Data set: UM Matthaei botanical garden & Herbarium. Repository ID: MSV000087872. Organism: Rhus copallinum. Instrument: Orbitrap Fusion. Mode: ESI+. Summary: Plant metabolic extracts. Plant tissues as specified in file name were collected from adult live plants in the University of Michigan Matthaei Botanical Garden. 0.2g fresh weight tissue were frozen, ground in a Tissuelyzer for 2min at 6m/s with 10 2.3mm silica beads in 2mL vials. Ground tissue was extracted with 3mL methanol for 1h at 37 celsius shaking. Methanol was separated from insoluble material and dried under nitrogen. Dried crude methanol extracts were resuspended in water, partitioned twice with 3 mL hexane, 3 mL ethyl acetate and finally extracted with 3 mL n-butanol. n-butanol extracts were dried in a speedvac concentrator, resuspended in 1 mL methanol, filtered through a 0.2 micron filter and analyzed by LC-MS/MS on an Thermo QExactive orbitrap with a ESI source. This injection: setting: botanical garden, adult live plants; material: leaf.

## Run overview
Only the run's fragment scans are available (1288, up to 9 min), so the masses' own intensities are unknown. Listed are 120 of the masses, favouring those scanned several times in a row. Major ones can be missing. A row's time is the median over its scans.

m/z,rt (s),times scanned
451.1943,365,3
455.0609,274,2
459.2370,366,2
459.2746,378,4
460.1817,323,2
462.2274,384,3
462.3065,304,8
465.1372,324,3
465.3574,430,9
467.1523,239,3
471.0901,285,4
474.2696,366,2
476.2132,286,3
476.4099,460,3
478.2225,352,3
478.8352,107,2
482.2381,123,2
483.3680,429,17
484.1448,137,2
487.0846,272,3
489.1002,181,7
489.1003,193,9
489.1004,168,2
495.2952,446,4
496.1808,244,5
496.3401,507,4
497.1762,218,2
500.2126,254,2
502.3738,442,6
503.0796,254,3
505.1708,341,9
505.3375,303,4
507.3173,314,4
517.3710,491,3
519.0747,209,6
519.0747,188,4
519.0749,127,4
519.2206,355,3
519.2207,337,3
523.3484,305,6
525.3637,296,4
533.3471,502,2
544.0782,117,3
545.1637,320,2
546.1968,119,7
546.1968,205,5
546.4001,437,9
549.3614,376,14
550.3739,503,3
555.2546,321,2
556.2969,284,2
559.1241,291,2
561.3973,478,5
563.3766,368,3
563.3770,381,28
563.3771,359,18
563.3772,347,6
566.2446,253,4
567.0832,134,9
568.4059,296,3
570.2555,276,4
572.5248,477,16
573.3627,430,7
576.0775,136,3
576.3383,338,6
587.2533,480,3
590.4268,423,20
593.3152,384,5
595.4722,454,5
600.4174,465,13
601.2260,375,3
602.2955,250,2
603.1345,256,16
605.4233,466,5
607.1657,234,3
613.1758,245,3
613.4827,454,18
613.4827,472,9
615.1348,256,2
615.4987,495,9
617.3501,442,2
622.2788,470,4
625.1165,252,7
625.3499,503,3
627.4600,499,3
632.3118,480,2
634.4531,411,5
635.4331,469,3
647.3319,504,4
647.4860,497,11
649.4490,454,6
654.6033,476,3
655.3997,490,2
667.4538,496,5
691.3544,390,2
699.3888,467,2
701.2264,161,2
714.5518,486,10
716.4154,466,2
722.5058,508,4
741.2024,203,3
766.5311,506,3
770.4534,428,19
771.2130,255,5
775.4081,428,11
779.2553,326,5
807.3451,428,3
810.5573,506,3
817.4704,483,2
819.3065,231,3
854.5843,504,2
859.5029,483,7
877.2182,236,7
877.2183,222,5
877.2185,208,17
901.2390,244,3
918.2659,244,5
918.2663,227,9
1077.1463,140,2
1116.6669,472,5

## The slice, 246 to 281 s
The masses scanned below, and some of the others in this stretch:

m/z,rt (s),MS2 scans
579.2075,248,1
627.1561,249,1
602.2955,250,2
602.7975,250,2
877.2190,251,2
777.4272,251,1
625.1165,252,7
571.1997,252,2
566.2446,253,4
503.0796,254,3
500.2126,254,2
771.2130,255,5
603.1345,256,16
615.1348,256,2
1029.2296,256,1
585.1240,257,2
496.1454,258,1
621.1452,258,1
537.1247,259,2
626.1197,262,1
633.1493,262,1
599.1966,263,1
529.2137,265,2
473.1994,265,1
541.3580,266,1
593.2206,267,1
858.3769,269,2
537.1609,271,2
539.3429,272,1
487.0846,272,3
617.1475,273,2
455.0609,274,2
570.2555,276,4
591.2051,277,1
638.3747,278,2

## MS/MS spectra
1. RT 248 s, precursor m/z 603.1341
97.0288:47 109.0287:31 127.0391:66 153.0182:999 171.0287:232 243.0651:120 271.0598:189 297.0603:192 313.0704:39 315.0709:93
Composition C28H27O15+; not identified further. Estimated probability 1.00.

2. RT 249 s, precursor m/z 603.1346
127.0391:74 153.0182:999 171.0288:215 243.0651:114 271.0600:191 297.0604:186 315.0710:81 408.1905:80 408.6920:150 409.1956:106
Fragments: 315.0710 C13H15O9+, 297.0604 C13H13O8+, 271.0600 C15H11O5+, 243.0651 C14H11O4+, 171.0288 C7H7O5+, 153.0182 C7H5O4+. C28H27O15+; most likely C28H26O15 as [M+H]+. No structure assigned. Estimated probability 0.98.

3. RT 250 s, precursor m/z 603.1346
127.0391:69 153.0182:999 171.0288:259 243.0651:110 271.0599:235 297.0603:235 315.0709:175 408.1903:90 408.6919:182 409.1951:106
C28H27O15+; most likely C28H26O15 as [M+H]+. No structure assigned. Estimated probability 0.98.

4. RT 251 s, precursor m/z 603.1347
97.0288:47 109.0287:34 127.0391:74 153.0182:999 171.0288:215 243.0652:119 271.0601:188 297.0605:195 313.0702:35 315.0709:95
Fragment formulas: 297.0605 C13H13O8+, 271.0601 C15H11O5+, 171.0288 C7H7O5+, 153.0182 C7H5O4+. Composition C28H27O15+; not identified further. Estimated probability 1.00.

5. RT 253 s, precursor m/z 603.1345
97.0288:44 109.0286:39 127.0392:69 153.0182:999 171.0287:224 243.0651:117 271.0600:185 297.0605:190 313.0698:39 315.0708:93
Fragments: 171.0287 C7H7O5+, 153.0182 C7H5O4+. Composition C28H27O15+; not identified further. Estimated probability 1.00.

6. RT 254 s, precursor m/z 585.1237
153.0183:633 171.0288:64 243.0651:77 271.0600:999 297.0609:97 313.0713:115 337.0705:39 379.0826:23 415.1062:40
Composition C28H25O14+; not identified further. Estimated probability 0.97.
Chance of each structure for C28H24O14 [M+H]+:
O=C(OCC1OC(Oc2cc(O)c3c(=O)c(-c4ccc(O)cc4)coc3c2)C(O)C(O)C1O)c1cc(O)c(O)c(O)c1 (in silico) 0.08
O=C(OCC1OC(Oc2cc(O)c3c(=O)cc(-c4ccc(O)cc4)oc3c2)C(O)C(O)C1O)c1cc(O)c(O)c(O)c1 0.08
something else 0.84

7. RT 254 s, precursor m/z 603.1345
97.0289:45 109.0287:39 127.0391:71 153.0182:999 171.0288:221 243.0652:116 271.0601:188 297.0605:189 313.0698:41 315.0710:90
Composition C28H27O15+; not identified further. Estimated probability 1.00.

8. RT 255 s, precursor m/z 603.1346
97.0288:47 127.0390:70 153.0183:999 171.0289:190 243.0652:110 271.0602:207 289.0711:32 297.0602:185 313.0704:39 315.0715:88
Peaks explained: 315.0715 C13H15O9+, 297.0602 C13H13O8+, 271.0602 C15H11O5+, 243.0652 C14H11O4+, 171.0289 C7H7O5+, 153.0183 C7H5O4+. Composition C28H27O15+; not identified further. Estimated probability 1.00.

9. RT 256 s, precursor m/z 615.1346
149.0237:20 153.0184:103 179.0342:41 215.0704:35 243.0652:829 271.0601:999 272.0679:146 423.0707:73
Peaks explained: 271.0601 C15H11O5+, 243.0652 C14H11O4+. C29H27O15+ fits the precursor's mass; [M+H]+ of C29H26O15. Structure not assigned.

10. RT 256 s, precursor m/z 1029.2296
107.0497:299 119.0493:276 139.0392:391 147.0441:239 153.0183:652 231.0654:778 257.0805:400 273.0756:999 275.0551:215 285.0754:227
Ion formula probably C50H45O24+. Estimated probability 0.83.

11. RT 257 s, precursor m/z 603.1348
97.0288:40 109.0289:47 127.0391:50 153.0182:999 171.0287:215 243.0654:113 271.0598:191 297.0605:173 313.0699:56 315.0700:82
Composition C28H27O15+; not identified further. Estimated probability 1.00.

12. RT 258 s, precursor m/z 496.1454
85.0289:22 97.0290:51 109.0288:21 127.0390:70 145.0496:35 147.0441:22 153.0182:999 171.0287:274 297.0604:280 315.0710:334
Tentatively O=C(O)C=Cc1ccc(OC2OC(COC(=O)c3cc(O)c(O)c(O)c3)C(O)C(O)C2O)cc1 or a related isomer (C22H22O12, [M+NH4]+). Estimated probability 0.52.
Chance of each structure for C22H22O12 [M+NH4]+:
O=C(O)C=Cc1ccc(OC2OC(COC(=O)c3cc(O)c(O)c(O)c3)C(O)C(O)C2O)cc1 0.34
something else 0.66

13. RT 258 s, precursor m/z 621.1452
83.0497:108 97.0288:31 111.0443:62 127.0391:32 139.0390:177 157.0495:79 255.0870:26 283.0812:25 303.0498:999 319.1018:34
Peaks explained: 303.0498 C15H11O7+, 139.0390 C7H7O3+, 83.0497 C5H7O+. Composition C28H29O16+; not identified further. Estimated probability 0.99. Class: Flavonoids.

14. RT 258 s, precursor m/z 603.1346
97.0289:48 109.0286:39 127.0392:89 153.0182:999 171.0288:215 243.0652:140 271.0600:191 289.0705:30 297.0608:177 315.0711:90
Assigned product ions: 271.0600 C15H11O5+, 171.0288 C7H7O5+, 153.0182 C7H5O4+. Composition C28H27O15+; not identified further. Estimated probability 1.00.

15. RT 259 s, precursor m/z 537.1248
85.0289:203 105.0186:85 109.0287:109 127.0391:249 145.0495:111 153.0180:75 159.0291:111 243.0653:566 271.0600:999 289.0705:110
C24H25O14+; most likely C24H24O14 as [M+H]+. No structure assigned. Estimated probability 1.00.

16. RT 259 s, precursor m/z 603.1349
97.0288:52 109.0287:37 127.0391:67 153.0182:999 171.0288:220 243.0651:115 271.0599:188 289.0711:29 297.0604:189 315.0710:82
Fragment formulas: 297.0604 C13H13O8+, 271.0599 C15H11O5+, 171.0288 C7H7O5+, 153.0182 C7H5O4+. Composition C28H27O15+; not identified further. Estimated probability 1.00.

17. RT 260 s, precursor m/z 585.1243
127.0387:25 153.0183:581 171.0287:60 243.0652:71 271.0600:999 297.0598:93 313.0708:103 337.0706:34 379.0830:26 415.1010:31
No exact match. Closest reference: a known compound, O=C(OCC1OC(Oc2cc(O)c(C(=O)CCc3ccc(O)cc3)c(O)c2)C(O)C(O)C1O)c1cc(O)c(O)c(O)c1 ([M+H]+ 589.1552), shifted by -4.0313 (-H4). Ion C28H25O14+, neutral C28H24O14. Treat the relationship as a lead only.

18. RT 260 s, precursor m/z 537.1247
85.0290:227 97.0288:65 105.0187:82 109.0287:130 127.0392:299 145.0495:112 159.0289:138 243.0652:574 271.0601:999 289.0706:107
C24H25O14+; most likely C24H24O14 as [M+H]+. No structure assigned. Estimated probability 1.00. Class: Flavonoids.

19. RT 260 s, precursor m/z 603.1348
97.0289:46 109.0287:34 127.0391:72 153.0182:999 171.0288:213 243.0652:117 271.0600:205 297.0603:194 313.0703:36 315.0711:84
Fragments: 171.0288 C7H7O5+, 153.0182 C7H5O4+. Composition C28H27O15+; not identified further. Estimated probability 1.00.

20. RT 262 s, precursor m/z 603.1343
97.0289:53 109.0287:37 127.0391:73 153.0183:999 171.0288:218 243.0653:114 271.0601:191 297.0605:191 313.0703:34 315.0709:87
Composition C28H27O15+; not identified further. Estimated probability 1.00.

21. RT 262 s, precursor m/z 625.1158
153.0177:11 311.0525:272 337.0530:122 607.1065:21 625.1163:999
This mass peaks at the same time as that of scan 2, and the two masses fit one molecule, C28H26O15, as [M+H]+ there and [M+Na]+ here. Tentatively O=C(OCC1OC(Oc2cc(O)c3c(c2)OC(c2cc(O)cc(O)c2)CC3=O)C(O)C(O)C1O)c1cc(O)c(O)c(O)c1 or a related isomer (C28H26O15, [M+Na]+). Estimated probability 0.52.
Chance of each structure for C28H26O15 [M+Na]+:
O=C(OCC1OC(Oc2cc(O)c3c(c2)OC(c2cc(O)cc(O)c2)CC3=O)C(O)C(O)C1O)c1cc(O)c(O)c(O)c1 0.13
Eriodictyol 7-(6-galloylglucoside), O=C(OCC1OC(Oc2cc(O)c3c(c2)OC(c2ccc(O)c(O)c2)CC3=O)C(O)C(O)C1O)c1cc(O)c(O)c(O)c1 0.05
something else 0.82

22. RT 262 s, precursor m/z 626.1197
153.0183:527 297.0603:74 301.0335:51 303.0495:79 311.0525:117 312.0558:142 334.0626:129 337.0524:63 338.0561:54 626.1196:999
Tentatively O=C(OCC1OC(Oc2cc(O)c3c(c2)OC(c2cc(O)cc(O)c2)CC3=O)C(O)C(O)C1O)c1cc(O)c(O)c(O)c1 or a related isomer (C28H26O15, [M+Na]+). What was isolated is the M+1 isotope of that ion. Estimated probability 0.51.

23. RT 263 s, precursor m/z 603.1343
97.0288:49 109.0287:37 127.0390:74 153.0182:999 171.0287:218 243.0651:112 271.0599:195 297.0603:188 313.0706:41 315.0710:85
Elutes with scan 21, and the two masses fit one molecule, C28H26O15, as [M+Na]+ there and [M+H]+ here. That would make the ion C28H27O15+.

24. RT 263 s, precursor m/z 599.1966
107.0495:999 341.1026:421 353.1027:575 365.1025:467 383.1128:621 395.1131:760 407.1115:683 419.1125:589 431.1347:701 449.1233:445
Assigned ions: 449.1233 C25H21O8+, 431.1347 C22H23O9+, 419.1125 C24H19O7+, 341.1026 C19H17O6+, 107.0495 C7H7O+. [M+H]+ of C27H34O15; best candidate, uncertain: Phloretin + C-Hex, C-Hex, O=C(CCc1ccc(O)cc1)c1c(O)c(C2OC(CO)C(O)C(O)C2O)c(O)c(C2OC(CO)C(O)C(O)C2O)c1O. Estimated probability 0.52. Class: Linear 1,3-diarylpropanoids.
Chance of each structure for C27H34O15 [M+H]+:
Phloretin + C-Hex, C-Hex, O=C(CCc1ccc(O)cc1)c1c(O)c(C2OC(CO)C(O)C(O)C2O)c(O)c(C2OC(CO)C(O)C(O)C2O)c1O 0.52
O=C(CCc1cc(C2OC(CO)C(O)C(O)C2O)c(O)c(C2OC(CO)C(O)C(O)C2O)c1)c1c(O)cc(O)cc1O 0.03
something else 0.45

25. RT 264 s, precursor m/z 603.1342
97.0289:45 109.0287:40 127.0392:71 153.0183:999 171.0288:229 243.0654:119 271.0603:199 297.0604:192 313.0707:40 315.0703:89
Appears at about the same time as scan 21, and the two masses fit one molecule, C28H26O15, as [M+Na]+ there and [M+H]+ here. The ion is then C28H27O15+.

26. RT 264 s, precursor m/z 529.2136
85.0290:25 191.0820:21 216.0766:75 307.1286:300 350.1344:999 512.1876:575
Losses from the precursor: NH3 to 512.1876. C22H33N4O11+; most likely C22H29N3O11 as [M+NH4]+. No structure assigned. Estimated probability 0.89.

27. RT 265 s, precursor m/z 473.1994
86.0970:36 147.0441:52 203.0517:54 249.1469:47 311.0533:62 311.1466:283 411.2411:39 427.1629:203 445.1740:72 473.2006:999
Losses from the precursor: C6H10O5 to 311.1466. By mass alone: 86.0970 C5H12N+. No confident formula. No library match.

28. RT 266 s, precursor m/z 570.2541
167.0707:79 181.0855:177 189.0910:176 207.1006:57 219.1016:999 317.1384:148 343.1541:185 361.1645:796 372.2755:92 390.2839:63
C27H40NO12+; most likely C27H36O12 as [M+NH4]+. No structure assigned. Estimated probability 0.98.

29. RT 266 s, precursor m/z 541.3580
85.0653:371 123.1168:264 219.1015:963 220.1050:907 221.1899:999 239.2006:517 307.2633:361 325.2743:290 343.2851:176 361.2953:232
Losses from the precursor: C6H12O6 to 361.2953. Ion formula probably C26H53O11+. Estimated probability 0.59.

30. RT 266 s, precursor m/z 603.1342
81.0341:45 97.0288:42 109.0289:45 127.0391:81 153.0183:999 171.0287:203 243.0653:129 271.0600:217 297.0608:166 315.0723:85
Comes out with scan 21, and together they fit one molecule, C28H26O15, as [M+Na]+ there and [M+H]+ here. So this ion is probably C28H27O15+.

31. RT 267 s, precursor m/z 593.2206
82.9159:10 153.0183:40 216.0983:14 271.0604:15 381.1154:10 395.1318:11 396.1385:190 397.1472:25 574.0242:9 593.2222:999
Assigned product ions: 397.1472 C17H26NaO9+, 271.0604 C15H11O5+, 153.0183 C7H5O4+. Ion formula probably C27H38NaO13+. Estimated probability 0.52.

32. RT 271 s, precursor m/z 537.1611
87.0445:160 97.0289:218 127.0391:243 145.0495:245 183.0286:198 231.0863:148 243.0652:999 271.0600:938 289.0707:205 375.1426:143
Assigned product ions: 289.0707 C15H13O6+, 271.0600 C15H11O5+, 243.0652 C14H11O4+, 145.0495 C6H9O4+, 127.0391 C6H7O3+, 97.0289 C5H5O2+. C25H29O13+; most likely C25H28O13 as [M+H]+. No structure assigned. Estimated probability 1.00.

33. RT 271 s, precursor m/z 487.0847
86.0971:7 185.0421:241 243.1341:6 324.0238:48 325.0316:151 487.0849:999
Losses from the precursor: C6H10O5 to 325.0316. Tentatively Hyperoside, O=c1c(OC2OC(CO)C(O)C(O)C2O)c(-c2ccc(O)c(O)c2)oc2cc(O)cc(O)c12 or a related isomer (C21H20O12, [M+Na]+). Estimated probability 0.65. Class: Flavonoids.

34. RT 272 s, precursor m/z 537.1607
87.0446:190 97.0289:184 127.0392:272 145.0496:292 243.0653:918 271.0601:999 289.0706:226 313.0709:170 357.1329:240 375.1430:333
C25H29O13+; most likely C25H28O13 as [M+H]+. No structure assigned. Estimated probability 1.00.

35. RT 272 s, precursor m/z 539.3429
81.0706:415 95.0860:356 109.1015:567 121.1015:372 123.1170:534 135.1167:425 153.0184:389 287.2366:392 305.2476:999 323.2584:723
Ion formula probably C26H51O11+. Another ion of the same compound would help confirm this. Estimated probability 0.56.

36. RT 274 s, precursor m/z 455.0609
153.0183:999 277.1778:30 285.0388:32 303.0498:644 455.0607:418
C22H15O11+; most likely C22H14O11 as [M+H]+. No structure assigned. Estimated probability 0.97.
Chance of each structure for C22H14O11 [M+H]+:
O=C(Oc1c(-c2ccc(O)c(O)c2)oc2cc(O)cc(O)c2c1=O)c1cc(O)c(O)c(O)c1 0.10
O=C(Oc1cc(-c2oc3cc(O)cc(O)c3c(=O)c2O)ccc1O)c1cc(O)c(O)c(O)c1 0.05
O=C(Oc1cc(O)c2c(=O)c(O)c(-c3ccc(O)c(O)c3)oc2c1)c1cc(O)c(O)c(O)c1 0.04
O=C(Oc1c(-c2ccc(O)c(O)c2)oc2cc(O)cc(O)c2c1=O)c1c(O)cc(O)cc1O 0.03
something else 0.78

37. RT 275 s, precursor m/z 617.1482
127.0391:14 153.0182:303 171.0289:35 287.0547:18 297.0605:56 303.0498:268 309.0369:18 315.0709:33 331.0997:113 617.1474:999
Fragment formulas: 303.0498 C15H11O7+, 153.0182 C7H5O4+. Tentatively kaempferol-3-O-rutinoside, CC1OC(OCC2OC(Oc3c(-c4ccc(O)cc4)oc4cc(O)cc(O)c4c3=O)C(O)C(O)C2O)C(O)C(O)C1O or a related isomer (C27H30O15, [M+Na]+). Estimated probability 0.64.

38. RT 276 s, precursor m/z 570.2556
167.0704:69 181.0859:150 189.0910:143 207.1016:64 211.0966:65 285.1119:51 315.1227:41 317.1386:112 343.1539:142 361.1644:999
Tentatively COc1cc(C2Oc3c(OC)cc(CCCO)cc3C2COC2OC(CO)C(O)C(O)C2O)cc(OC)c1O or a related isomer (C27H36O12, [M+NH4]+). Estimated probability 0.52.

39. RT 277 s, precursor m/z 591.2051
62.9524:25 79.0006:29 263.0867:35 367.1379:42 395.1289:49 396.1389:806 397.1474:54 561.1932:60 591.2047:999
C27H36NaO13+; most likely C27H36O13 as [M+Na]+. No structure assigned. Estimated probability 0.85.

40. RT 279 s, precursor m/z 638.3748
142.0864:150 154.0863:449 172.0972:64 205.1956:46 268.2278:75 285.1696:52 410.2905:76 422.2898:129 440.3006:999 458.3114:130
Losses from the precursor: C6H12O6 to 458.3114. By mass alone: 172.0972 C8H14NO3+, 142.0864 C7H12NO2+. Candidate ion formulas, none certain: C30H56NO13+, score 0.58. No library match.

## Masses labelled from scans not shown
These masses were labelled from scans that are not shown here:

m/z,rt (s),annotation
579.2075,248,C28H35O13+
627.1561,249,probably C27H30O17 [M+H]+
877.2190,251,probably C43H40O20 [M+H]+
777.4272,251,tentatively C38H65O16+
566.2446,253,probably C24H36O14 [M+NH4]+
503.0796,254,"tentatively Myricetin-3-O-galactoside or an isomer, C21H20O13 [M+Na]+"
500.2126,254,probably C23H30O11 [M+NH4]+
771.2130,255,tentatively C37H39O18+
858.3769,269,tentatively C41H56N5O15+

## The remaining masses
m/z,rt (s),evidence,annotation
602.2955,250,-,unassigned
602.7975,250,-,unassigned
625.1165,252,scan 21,"tentatively O=C(OCC1OC(Oc2cc(O)c3c(c2)OC(c2cc(O)cc(O)c2)CC3=O)C(O)C(O)C1O)c1cc(O)c(O)c(O)c1 or an isomer, C28H26O15 [M+Na]+"
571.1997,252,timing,probably [M+Na]+ of the molecule that gives 566.2446 (C24H36O14)
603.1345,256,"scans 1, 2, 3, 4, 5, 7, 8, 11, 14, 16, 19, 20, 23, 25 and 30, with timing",probably [M+H]+ of the molecule that gives 625.1165 (C28H26O15)
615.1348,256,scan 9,probably C29H26O15 [M+H]+
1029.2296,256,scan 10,tentatively C50H45O24+
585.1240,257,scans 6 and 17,probably C28H24O14 [M+H]+
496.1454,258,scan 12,"tentatively O=C(O)C=Cc1ccc(OC2OC(COC(=O)c3cc(O)c(O)c(O)c3)C(O)C(O)C2O)cc1 or an isomer, C22H22O12 [M+NH4]+"
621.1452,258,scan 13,C28H29O16+
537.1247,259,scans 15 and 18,probably C24H24O14 [M+H]+
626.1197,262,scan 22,perhaps an isotope peak of C28H26NaO15+
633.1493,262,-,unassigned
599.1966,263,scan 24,"tentatively Phloretin + C-Hex, C-Hex, C27H34O15 [M+H]+"
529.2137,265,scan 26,probably C22H29N3O11 [M+NH4]+
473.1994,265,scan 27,unassigned
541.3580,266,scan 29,tentatively C26H53O11+
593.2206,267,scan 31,tentatively C27H38NaO13+
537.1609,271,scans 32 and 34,probably C25H28O13 [M+H]+
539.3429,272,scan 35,tentatively C26H51O11+
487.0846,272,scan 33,"tentatively Hyperoside or an isomer, C21H20O12 [M+Na]+"
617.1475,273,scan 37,"tentatively kaempferol-3-O-rutinoside or an isomer, C27H30O15 [M+Na]+"
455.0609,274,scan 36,probably C22H14O11 [M+H]+
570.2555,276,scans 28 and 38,"tentatively COc1cc(C2Oc3c(OC)cc(CCCO)cc3C2COC2OC(CO)C(O)C(O)C2O)cc(OC)c1O or an isomer, C27H36O12 [M+NH4]+"
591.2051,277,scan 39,probably C27H36O13 [M+Na]+
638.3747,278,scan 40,unassigned

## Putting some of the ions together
- At 252 s, 2 masses probably come from one molecule, tentatively O=C(OCC1OC(Oc2cc(O)c3c(c2)OC(c2cc(O)cc(O)c2)CC3=O)C(O)C(O)C1O)c1cc(O)c(O)c(O)c1 or an isomer (C28H26O15): 625.1165 [M+Na]+ and 603.1345 [M+H]+.
- At 253 s, 2 masses probably come from one molecule, C24H36O14: 566.2446 [M+NH4]+ and 571.1997 [M+Na]+.